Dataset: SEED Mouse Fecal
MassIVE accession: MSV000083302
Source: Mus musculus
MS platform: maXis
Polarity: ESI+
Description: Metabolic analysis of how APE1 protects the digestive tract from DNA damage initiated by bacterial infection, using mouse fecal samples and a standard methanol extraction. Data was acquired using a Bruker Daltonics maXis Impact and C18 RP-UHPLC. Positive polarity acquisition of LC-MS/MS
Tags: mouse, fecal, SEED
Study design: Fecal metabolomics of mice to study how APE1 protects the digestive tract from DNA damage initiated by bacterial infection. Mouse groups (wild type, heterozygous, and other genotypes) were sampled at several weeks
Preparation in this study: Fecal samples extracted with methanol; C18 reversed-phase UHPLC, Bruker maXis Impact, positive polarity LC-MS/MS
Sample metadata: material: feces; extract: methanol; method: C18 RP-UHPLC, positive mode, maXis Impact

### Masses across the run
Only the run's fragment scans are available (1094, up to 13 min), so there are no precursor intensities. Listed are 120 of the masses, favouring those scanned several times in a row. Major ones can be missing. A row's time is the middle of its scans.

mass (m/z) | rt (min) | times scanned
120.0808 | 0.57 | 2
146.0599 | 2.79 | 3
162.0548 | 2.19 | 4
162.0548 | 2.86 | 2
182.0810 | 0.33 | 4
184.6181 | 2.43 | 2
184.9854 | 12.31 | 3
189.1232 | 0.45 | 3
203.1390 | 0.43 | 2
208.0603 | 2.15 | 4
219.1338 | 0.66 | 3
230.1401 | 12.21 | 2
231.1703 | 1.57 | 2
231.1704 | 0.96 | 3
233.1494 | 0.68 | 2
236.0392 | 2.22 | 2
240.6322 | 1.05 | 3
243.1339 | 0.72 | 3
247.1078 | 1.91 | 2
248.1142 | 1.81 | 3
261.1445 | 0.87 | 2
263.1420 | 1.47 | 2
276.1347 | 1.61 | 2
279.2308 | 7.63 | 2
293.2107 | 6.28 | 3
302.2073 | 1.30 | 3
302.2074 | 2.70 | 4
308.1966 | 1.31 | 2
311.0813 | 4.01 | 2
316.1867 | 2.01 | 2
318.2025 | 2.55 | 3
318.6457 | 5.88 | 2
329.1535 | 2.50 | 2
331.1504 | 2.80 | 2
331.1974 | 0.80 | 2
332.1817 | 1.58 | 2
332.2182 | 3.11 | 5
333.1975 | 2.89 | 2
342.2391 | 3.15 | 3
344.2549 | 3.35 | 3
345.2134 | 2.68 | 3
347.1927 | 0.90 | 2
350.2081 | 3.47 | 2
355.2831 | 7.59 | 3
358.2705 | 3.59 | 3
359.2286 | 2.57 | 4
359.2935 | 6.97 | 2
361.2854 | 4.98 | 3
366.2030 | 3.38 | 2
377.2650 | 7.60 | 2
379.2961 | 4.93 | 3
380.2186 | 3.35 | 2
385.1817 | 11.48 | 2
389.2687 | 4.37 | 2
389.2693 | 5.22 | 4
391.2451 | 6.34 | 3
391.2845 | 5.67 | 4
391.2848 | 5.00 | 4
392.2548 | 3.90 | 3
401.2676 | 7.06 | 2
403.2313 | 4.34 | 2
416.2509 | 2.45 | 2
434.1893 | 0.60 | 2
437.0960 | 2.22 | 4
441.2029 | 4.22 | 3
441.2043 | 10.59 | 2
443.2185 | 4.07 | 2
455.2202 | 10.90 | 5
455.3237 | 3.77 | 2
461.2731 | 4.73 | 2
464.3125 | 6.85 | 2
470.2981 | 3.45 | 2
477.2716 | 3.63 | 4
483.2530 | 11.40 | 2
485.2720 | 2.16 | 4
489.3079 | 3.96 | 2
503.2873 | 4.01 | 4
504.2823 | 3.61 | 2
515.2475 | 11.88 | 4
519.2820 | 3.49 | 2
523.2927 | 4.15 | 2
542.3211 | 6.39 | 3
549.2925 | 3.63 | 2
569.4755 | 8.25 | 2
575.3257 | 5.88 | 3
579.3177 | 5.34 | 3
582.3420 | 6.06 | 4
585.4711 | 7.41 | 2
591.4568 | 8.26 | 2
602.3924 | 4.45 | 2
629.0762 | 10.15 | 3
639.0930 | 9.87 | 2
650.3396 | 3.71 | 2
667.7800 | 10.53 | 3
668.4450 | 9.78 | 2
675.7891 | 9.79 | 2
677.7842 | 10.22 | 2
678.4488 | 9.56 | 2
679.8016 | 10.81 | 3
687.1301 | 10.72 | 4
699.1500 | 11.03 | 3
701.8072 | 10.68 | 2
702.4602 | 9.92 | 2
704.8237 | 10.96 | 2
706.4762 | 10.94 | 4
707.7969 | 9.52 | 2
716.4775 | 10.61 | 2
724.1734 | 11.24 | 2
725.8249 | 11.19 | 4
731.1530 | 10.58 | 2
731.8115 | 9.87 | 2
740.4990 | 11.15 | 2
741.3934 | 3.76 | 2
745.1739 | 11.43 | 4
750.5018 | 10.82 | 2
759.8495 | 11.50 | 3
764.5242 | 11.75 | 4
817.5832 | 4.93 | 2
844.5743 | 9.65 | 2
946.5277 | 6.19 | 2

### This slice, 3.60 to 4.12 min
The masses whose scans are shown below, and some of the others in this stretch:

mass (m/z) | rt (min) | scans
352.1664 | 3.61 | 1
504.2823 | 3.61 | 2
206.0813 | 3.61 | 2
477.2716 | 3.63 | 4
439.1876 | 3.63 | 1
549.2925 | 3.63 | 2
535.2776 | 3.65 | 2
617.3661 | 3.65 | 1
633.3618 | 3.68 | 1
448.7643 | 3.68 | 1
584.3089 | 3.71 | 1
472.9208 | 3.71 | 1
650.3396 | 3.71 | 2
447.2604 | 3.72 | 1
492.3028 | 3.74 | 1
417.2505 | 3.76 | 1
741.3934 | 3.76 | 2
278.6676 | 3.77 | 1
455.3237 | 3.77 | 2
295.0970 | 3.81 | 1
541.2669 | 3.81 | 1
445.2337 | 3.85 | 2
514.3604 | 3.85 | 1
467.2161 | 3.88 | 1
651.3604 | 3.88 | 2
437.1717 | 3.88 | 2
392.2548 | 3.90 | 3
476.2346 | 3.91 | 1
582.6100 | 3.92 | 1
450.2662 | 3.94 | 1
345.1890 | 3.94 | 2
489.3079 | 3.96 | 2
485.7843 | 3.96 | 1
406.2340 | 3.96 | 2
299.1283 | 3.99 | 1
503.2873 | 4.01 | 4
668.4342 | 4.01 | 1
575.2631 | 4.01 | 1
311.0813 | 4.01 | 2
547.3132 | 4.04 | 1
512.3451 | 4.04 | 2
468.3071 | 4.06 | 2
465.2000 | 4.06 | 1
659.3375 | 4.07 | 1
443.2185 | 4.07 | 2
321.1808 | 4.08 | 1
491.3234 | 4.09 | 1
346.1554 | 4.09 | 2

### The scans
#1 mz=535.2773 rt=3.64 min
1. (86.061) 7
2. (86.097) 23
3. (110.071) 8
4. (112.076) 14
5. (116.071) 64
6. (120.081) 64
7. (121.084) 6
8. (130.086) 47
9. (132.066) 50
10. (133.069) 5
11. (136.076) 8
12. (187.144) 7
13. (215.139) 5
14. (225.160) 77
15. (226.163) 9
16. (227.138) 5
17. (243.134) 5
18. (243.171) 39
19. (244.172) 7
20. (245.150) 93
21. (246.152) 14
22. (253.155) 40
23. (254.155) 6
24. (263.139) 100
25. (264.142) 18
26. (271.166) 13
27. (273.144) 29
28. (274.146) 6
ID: C26H39N4O8+; most likely C26H38N4O8 as [M+H]+. No structure assigned. Class: Polypeptides.
Peaks:
  86.097 C5H12N+
  110.071 C5H8N3+
  112.076 C6H10NO+
  116.071 C5H10NO2+
  130.086 C6H12NO2+
  132.066 C5H10NO3+
  136.076 C8H10NO+
  187.144 C9H19N2O2+
  215.139 C10H19N2O3+
  225.160 C12H21N2O2+
  227.138 C11H19N2O3+
  243.134 C11H19N2O4+
  243.171 C12H23N2O3+
  245.150 C11H21N2O4+
  253.155 C13H21N2O3+
  263.139 C14H19N2O3+
  271.166 C13H23N2O4+
  273.144 C12H21N2O5+

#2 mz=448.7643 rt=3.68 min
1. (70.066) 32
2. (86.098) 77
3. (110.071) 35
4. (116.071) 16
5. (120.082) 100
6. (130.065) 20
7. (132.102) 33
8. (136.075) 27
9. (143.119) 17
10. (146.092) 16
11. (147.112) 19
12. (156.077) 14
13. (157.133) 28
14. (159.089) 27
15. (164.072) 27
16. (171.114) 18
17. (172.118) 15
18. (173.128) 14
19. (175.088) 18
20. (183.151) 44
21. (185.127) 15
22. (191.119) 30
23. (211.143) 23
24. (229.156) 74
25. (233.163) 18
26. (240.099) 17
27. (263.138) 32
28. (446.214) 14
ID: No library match. No confident formula. By mass alone: 147.112 C6H15N2O2+, 143.119 C7H15N2O+, 130.065 C9H8N+, 116.071 C5H10NO2+, 86.098 C5H12N+, 70.066 C4H8N+. Commonly read as 130.065 (indole methylene), 86.098 (leucine or isoleucine immonium), 70.066 (proline immonium), though other structures fit.

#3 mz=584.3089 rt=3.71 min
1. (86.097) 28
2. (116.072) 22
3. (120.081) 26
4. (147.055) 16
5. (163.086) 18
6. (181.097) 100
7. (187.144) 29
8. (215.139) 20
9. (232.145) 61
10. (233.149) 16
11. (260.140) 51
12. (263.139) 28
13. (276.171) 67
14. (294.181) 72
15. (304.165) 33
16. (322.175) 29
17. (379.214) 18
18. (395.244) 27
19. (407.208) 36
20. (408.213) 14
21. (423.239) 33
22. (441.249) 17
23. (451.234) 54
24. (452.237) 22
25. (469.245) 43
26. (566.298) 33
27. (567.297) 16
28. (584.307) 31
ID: Ion formula probably C30H42N5O7+.
Peaks:
  86.097 C5H12N+
  116.072 C5H10NO2+
  147.055 C8H7N2O+
  163.086 C9H11N2O+
  181.097 C9H13N2O2+
  187.144 C9H19N2O2+
  215.139 C10H19N2O3+
  232.145 C13H18N3O+
  260.140 C14H18N3O2+
  263.139 C14H19N2O3+
  276.171 C15H22N3O2+
  294.181 C15H24N3O3+
  304.165 C16H22N3O3+
  322.175 C16H24N3O4+
  441.249 C24H33N4O4+
  451.234 C25H31N4O4+
  469.245 C25H33N4O5+
  566.298 C30H40N5O6+ (H2O lost)
  584.307 C30H42N5O7+ (precursor)

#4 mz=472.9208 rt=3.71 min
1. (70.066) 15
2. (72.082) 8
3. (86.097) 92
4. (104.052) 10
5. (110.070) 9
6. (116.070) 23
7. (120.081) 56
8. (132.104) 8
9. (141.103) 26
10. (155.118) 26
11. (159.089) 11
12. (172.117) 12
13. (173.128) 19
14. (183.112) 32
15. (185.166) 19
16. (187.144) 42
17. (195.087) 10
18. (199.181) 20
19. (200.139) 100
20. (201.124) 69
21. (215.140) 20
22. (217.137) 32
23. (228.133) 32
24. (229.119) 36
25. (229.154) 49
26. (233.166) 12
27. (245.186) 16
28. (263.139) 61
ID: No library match. No confident formula. By mass alone: 155.118 C8H15N2O+, 141.103 C7H13N2O+, 116.070 C5H10NO2+, 86.097 C5H12N+, 72.082 C4H10N+, 70.066 C4H8N+. Commonly read as 86.097 (leucine or isoleucine immonium), 70.066 (proline immonium), though other structures fit.

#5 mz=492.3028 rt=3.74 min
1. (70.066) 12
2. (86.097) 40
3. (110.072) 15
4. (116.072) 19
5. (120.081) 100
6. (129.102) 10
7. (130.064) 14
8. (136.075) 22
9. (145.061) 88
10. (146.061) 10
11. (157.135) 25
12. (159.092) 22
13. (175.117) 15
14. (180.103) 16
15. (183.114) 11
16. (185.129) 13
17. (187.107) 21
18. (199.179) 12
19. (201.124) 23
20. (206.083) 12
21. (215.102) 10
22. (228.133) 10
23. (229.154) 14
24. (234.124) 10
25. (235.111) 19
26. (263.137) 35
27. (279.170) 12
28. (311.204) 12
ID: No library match. No confident formula. By mass alone: 157.135 C8H17N2O+, 145.061 C5H9N2O3+, 130.064 C9H8N+, 86.097 C5H12N+, 70.066 C4H8N+. Commonly read as 86.097 (leucine or isoleucine immonium), though other structures fit.

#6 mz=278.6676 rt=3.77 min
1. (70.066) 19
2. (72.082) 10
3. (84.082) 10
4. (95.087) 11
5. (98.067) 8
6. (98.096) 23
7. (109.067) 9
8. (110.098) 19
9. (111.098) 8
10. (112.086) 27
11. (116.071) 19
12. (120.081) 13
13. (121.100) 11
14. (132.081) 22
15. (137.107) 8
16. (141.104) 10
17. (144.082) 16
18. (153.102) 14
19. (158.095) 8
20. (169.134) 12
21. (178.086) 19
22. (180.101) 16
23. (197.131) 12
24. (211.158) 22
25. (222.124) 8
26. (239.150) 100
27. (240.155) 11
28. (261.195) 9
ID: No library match. No confident formula. By mass alone: 70.066 C4H8N+. Commonly read as 70.066 (proline immonium), though other structures fit.

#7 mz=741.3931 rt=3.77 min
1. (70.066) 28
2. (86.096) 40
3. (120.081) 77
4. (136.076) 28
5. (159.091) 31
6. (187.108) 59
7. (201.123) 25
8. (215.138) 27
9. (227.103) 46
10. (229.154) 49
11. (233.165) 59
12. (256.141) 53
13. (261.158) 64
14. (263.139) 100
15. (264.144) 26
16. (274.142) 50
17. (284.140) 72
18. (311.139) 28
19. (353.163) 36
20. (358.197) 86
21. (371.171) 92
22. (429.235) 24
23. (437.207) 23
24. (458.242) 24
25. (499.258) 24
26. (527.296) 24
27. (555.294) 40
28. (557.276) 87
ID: C36H53N8O9+; most likely C36H52N8O9 as [M+H]+. No structure assigned. This scan alone may not settle the call.
Peaks:
  86.096 C5H12N+
  136.076 C8H10NO+
  159.091 C10H11N2+
  187.108 C8H15N2O3+
  201.123 C9H17N2O3+
  215.138 C10H19N2O3+
  229.154 C11H21N2O3+
  233.165 C14H21N2O+
  263.139 C14H19N2O3+
  284.140 C16H18N3O2+
  311.139 C18H19N2O3+

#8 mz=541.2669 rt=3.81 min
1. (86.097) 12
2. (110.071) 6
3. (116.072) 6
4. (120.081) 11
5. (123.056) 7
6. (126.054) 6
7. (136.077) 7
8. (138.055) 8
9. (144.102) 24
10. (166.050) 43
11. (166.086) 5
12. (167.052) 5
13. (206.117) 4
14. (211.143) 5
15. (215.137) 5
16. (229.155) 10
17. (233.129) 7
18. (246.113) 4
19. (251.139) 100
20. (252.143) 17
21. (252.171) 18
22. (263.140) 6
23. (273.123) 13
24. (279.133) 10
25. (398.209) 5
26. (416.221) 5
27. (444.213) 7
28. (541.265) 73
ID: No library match. No confident formula. By mass alone: 86.097 C5H12N+.

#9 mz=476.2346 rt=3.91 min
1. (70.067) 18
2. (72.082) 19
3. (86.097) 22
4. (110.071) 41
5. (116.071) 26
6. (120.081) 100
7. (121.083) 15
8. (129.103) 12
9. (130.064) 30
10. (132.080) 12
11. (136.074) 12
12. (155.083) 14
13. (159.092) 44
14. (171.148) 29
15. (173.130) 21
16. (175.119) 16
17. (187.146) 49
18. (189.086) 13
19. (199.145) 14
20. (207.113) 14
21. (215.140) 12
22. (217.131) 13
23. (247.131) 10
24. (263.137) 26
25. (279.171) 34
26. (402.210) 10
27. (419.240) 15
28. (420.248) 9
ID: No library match. No confident formula. By mass alone: 159.092 C10H11N2+, 116.071 C5H10NO2+, 86.097 C5H12N+. Commonly read as 159.092 (tryptophan immonium), 86.097 (leucine or isoleucine immonium), though other structures fit.

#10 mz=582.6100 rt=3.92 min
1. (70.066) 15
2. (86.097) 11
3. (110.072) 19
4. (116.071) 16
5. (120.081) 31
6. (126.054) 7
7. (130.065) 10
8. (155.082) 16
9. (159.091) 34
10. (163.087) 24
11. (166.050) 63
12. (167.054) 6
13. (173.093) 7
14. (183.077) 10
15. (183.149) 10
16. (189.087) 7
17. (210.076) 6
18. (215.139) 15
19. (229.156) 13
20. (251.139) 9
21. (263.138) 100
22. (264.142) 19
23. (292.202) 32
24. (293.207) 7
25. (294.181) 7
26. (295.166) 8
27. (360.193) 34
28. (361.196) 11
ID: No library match. No confident formula. By mass alone: 159.091 C10H11N2+, 130.065 C9H8N+, 116.071 C5H10NO2+, 86.097 C5H12N+, 70.066 C4H8N+. Commonly read as 159.091 (tryptophan immonium), 70.066 (proline immonium), though other structures fit.

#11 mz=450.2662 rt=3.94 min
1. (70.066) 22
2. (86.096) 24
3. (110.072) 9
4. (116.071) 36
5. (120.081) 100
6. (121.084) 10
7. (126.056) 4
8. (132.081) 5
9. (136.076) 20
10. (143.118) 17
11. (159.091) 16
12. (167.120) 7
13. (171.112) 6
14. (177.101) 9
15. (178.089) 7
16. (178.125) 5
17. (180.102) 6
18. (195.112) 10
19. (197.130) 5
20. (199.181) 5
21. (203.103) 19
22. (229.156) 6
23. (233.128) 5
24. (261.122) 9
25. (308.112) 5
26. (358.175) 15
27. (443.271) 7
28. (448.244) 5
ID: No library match. No confident formula. By mass alone: 116.071 C5H10NO2+, 86.096 C5H12N+, 70.066 C4H8N+. Commonly read as 86.096 (leucine or isoleucine immonium), 70.066 (proline immonium), though other structures fit.

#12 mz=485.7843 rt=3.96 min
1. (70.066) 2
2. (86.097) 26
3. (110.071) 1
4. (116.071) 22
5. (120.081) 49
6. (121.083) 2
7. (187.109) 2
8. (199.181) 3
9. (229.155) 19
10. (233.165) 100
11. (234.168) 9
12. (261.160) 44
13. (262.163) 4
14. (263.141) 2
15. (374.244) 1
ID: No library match. No confident formula. By mass alone: 116.071 C5H10NO2+, 86.097 C5H12N+. Commonly read as 86.097 (leucine or isoleucine immonium), though other structures fit.

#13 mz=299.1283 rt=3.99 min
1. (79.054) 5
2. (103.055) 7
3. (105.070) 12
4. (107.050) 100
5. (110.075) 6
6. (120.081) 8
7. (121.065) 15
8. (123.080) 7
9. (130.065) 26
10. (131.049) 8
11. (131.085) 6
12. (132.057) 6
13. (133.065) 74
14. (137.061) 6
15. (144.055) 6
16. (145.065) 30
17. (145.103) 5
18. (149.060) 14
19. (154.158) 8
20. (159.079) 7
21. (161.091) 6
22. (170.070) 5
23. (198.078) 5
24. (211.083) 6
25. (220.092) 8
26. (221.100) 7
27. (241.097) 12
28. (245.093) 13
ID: Composition C18H19O4+; not identified further.
Possible structures for C18H18O4 [M+H]+ (probability):
  Enterolactone, O=C1OCC(Cc2cccc(O)c2)C1Cc1cccc(O)c1: 0.28
  3,4-bis[(4-hydroxyphenyl)methyl]oxolan-2-one, O=C1OCC(Cc2ccc(O)cc2)C1Cc1ccc(O)cc1: 0.09
  other: 0.63
Peaks:
  79.054 C6H7+
  103.055 C8H7+
  105.070 C8H9+
  107.050 C7H7O+
  121.065 C8H9O+
  123.080 C8H11O+
  131.049 C9H7O+
  131.085 C10H11+
  133.065 C9H9O+
  137.061 C8H9O2+
  145.065 C10H9O+
  149.060 C9H9O2+

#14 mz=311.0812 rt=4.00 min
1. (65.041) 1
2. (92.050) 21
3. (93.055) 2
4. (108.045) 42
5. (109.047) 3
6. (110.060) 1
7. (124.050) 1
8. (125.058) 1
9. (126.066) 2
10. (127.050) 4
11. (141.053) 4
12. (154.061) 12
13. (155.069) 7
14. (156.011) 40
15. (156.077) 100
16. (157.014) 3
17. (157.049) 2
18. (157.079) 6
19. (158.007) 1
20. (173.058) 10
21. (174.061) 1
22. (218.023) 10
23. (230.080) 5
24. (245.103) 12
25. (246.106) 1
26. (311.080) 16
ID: Composition C12H15N4O4S+; not identified further.
Peaks:
  92.050 C6H6N+
  108.045 C6H6NO+
  127.050 C5H7N2O2+
  154.061 C6H8N3O2+
  156.011 C6H6NO2S+
  156.077 C6H10N3O2+
  218.023 C6H8N3O4S+ (C6H7N lost)
  245.103 C12H13N4O2+ (H2O2S lost)
  311.080 C12H15N4O4S+ (precursor)

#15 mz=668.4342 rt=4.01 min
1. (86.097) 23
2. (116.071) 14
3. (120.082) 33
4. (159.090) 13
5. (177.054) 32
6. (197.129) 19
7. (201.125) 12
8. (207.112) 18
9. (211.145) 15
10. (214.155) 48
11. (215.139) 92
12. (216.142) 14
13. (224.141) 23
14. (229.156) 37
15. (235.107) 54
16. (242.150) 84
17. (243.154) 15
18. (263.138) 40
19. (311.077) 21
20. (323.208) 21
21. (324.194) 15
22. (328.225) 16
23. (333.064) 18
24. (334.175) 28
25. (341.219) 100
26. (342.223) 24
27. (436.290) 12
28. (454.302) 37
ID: Ion formula probably C32H58N7O8+. The call may need more than this one scan.
Peaks:
  86.097 C5H12N+
  116.071 C5H10NO2+
  177.054 C10H9O3+
  197.129 C10H17N2O2+
  201.125 C12H15N3+•
  211.145 C11H19N2O2+
  214.155 C10H20N3O2+
  215.139 C10H19N2O3+
  229.156 C11H21N2O3+
  235.107 C12H15N2O3+
  242.150 C11H20N3O3+
  263.138 C14H19N2O3+
  454.302 C22H40N5O5+

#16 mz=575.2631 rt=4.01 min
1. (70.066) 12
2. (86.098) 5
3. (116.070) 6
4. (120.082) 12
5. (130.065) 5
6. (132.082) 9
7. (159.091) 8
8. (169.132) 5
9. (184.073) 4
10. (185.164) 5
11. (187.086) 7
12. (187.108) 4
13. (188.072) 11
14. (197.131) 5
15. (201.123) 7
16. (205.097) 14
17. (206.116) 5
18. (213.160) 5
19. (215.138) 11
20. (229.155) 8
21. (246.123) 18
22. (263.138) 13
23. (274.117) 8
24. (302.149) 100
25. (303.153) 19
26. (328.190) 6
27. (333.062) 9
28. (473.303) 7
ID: C30H35N6O6+; most likely C30H34N6O6 as [M+H]+. No structure assigned.
Possible structures for C30H34N6O6 [M+H]+ (probability):
  NC(CO)C(=O)NC(Cc1c[nH]c2ccccc12)C(=O)N1CCCC1C(=O)NC(Cc1c[nH]c2ccccc12)C(=O)O (in silico): 0.18
  NC(Cc1c[nH]c2ccccc12)C(=O)NC(CO)C(=O)N1CCCC1C(=O)NC(Cc1c[nH]c2ccccc12)C(=O)O (in silico): 0.05
  other: 0.77
Peaks:
  70.066 C4H8N+
  116.070 C5H10NO2+
  130.065 C9H8N+
  159.091 C10H11N2+
  185.164 C10H21N2O+
  187.086 C11H11N2O+
  197.131 C15H17+
  201.123 C9H17N2O3+
  205.097 C11H13N2O2+
  213.160 C11H21N2O2+
  215.138 C10H19N2O3+
  229.155 C11H21N2O3+
  246.123 C13H16N3O2+
  263.138 C14H19N2O3+
  302.149 C16H20N3O3+
  328.190 C20H26NO3+
  333.062 C17H9N4O4+

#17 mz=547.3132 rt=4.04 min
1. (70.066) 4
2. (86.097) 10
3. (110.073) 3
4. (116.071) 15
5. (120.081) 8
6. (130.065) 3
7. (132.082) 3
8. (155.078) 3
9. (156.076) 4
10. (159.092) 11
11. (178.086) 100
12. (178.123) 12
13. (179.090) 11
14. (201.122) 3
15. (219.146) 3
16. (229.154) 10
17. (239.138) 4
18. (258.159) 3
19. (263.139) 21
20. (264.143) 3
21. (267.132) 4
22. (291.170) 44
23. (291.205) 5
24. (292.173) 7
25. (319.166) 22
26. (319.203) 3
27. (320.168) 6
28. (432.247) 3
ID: C28H43N4O7+; most likely C28H42N4O7 as [M+H]+. No structure assigned.
Peaks:
  86.097 C5H12N+
  116.071 C5H10NO2+
  159.092 C10H11N2+
  178.086 C10H12NO2+
  178.123 C11H16NO+
  229.154 C11H21N2O3+
  239.138 C12H19N2O3+
  263.139 C14H19N2O3+
  291.170 C16H23N2O3+
  291.205 C17H27N2O2+
  319.166 C17H23N2O4+

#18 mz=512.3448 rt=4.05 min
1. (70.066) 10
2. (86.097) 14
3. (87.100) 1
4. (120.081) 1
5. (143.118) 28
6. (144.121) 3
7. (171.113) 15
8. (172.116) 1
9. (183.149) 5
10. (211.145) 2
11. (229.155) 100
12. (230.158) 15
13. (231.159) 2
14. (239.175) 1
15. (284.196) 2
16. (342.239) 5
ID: C25H46N5O6+; most likely C25H45N5O6 as [M+H]+. No structure assigned.
Peaks:
  70.066 C4H8N+
  86.097 C5H12N+
  143.118 C7H15N2O+
  171.113 C8H15N2O2+
  183.149 C10H19N2O+
  229.155 C11H21N2O3+
  342.239 C17H32N3O4+

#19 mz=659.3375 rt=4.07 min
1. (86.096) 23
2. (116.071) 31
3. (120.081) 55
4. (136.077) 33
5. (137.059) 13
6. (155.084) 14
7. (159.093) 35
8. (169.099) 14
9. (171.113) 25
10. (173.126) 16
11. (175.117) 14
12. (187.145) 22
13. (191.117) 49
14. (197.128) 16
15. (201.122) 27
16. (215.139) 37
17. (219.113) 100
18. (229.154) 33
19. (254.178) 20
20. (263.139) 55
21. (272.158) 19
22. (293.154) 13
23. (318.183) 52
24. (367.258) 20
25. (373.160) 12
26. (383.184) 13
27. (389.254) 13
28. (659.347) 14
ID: Ion formula probably C32H47N6O9+. The call may need more than this one scan.
Peaks:
  86.096 C5H12N+
  116.071 C5H10NO2+
  137.059 C8H9O2+
  159.093 C10H11N2+
  171.113 C8H15N2O2+
  187.145 C9H19N2O2+
  191.117 C11H15N2O+
  197.128 C10H17N2O2+
  215.139 C10H19N2O3+
  219.113 C12H15N2O2+
  229.154 C11H21N2O3+
  254.178 C17H22N2+•
  263.139 C14H19N2O3+
  272.158 C10H20N6O3+•
  293.154 C20H21O2+
  659.347 C32H47N6O9+ (precursor)

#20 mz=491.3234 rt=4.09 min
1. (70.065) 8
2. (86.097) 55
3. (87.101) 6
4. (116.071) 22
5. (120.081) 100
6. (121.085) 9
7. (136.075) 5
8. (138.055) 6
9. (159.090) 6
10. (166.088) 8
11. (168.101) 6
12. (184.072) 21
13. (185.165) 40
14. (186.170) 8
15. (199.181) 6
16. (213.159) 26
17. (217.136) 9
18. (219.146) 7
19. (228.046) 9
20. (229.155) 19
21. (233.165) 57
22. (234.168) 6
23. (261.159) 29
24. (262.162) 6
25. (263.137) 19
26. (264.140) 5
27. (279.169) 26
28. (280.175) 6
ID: C26H43N4O5+; most likely C26H42N4O5 as [M+H]+. No structure assigned. Class: Polypeptides.
Peaks:
  70.065 C4H8N+
  86.097 C5H12N+
  116.071 C5H10NO2+
  138.055 C7H8NO2+
  168.101 C9H14NO2+
  184.072 C7H10N3O3+
  185.165 C10H21N2O+
  199.181 C11H23N2O+
  213.159 C11H21N2O2+
  219.146 C8H19N4O3+
  229.155 C11H21N2O3+
  233.165 C14H21N2O+
  261.159 C15H21N2O2+
  263.137 C14H19N2O3+
  279.169 C15H23N2O3+

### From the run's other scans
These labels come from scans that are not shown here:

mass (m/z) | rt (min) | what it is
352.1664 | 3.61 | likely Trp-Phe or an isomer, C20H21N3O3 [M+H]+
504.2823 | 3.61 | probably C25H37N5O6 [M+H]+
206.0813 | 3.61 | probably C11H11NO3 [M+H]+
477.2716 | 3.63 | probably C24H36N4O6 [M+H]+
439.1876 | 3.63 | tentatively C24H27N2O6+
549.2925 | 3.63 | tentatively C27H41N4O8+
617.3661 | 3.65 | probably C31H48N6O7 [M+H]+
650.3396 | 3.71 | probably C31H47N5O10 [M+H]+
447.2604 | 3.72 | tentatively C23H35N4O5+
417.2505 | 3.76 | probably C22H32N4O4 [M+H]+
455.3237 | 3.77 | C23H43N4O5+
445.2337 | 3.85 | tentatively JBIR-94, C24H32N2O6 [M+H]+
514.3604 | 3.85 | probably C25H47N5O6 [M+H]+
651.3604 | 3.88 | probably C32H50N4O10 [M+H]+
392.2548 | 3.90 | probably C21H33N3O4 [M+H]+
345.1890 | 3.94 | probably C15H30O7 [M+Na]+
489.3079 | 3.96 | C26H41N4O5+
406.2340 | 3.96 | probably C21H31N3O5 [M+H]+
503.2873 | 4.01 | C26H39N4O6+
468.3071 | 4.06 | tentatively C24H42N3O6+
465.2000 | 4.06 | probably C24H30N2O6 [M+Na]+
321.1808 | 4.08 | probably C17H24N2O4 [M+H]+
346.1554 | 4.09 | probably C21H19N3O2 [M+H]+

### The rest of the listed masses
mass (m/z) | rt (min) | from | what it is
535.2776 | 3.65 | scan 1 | probably C26H38N4O8 [M+H]+
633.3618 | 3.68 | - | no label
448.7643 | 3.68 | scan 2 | no label
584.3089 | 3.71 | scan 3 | tentatively C30H42N5O7+
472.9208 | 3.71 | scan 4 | no label
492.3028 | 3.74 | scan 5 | no label
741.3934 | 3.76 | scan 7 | probably C36H52N8O9 [M+H]+
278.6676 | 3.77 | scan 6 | no label
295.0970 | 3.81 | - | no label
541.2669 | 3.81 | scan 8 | no label
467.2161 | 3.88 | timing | probably [M+Na]+ of the molecule that gives 445.2337 (tentatively JBIR-94)
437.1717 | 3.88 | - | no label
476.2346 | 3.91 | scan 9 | no label
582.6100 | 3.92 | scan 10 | no label
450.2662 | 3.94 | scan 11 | no label
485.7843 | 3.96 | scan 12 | no label
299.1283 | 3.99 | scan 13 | C18H19O4+
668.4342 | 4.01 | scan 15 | tentatively C32H58N7O8+
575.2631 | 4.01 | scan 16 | probably C30H34N6O6 [M+H]+
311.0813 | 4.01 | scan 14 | C12H15N4O4S+
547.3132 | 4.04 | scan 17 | probably C28H42N4O7 [M+H]+
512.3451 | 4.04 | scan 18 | probably C25H45N5O6 [M+H]+
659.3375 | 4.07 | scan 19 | tentatively C32H47N6O9+
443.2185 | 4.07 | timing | probably [M+H]+ of the molecule that gives 465.2000 (C24H30N2O6)
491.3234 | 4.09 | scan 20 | probably C26H42N4O5 [M+H]+

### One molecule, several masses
- At 3.85 min, 2 masses probably come from one molecule, tentatively JBIR-94 (C24H32N2O6): 445.2337 [M+H]+ and 467.2161 [M+Na]+.
- At 4.06 min, 2 masses probably come from one molecule, C24H30N2O6: 465.2000 [M+Na]+ and 443.2185 [M+H]+.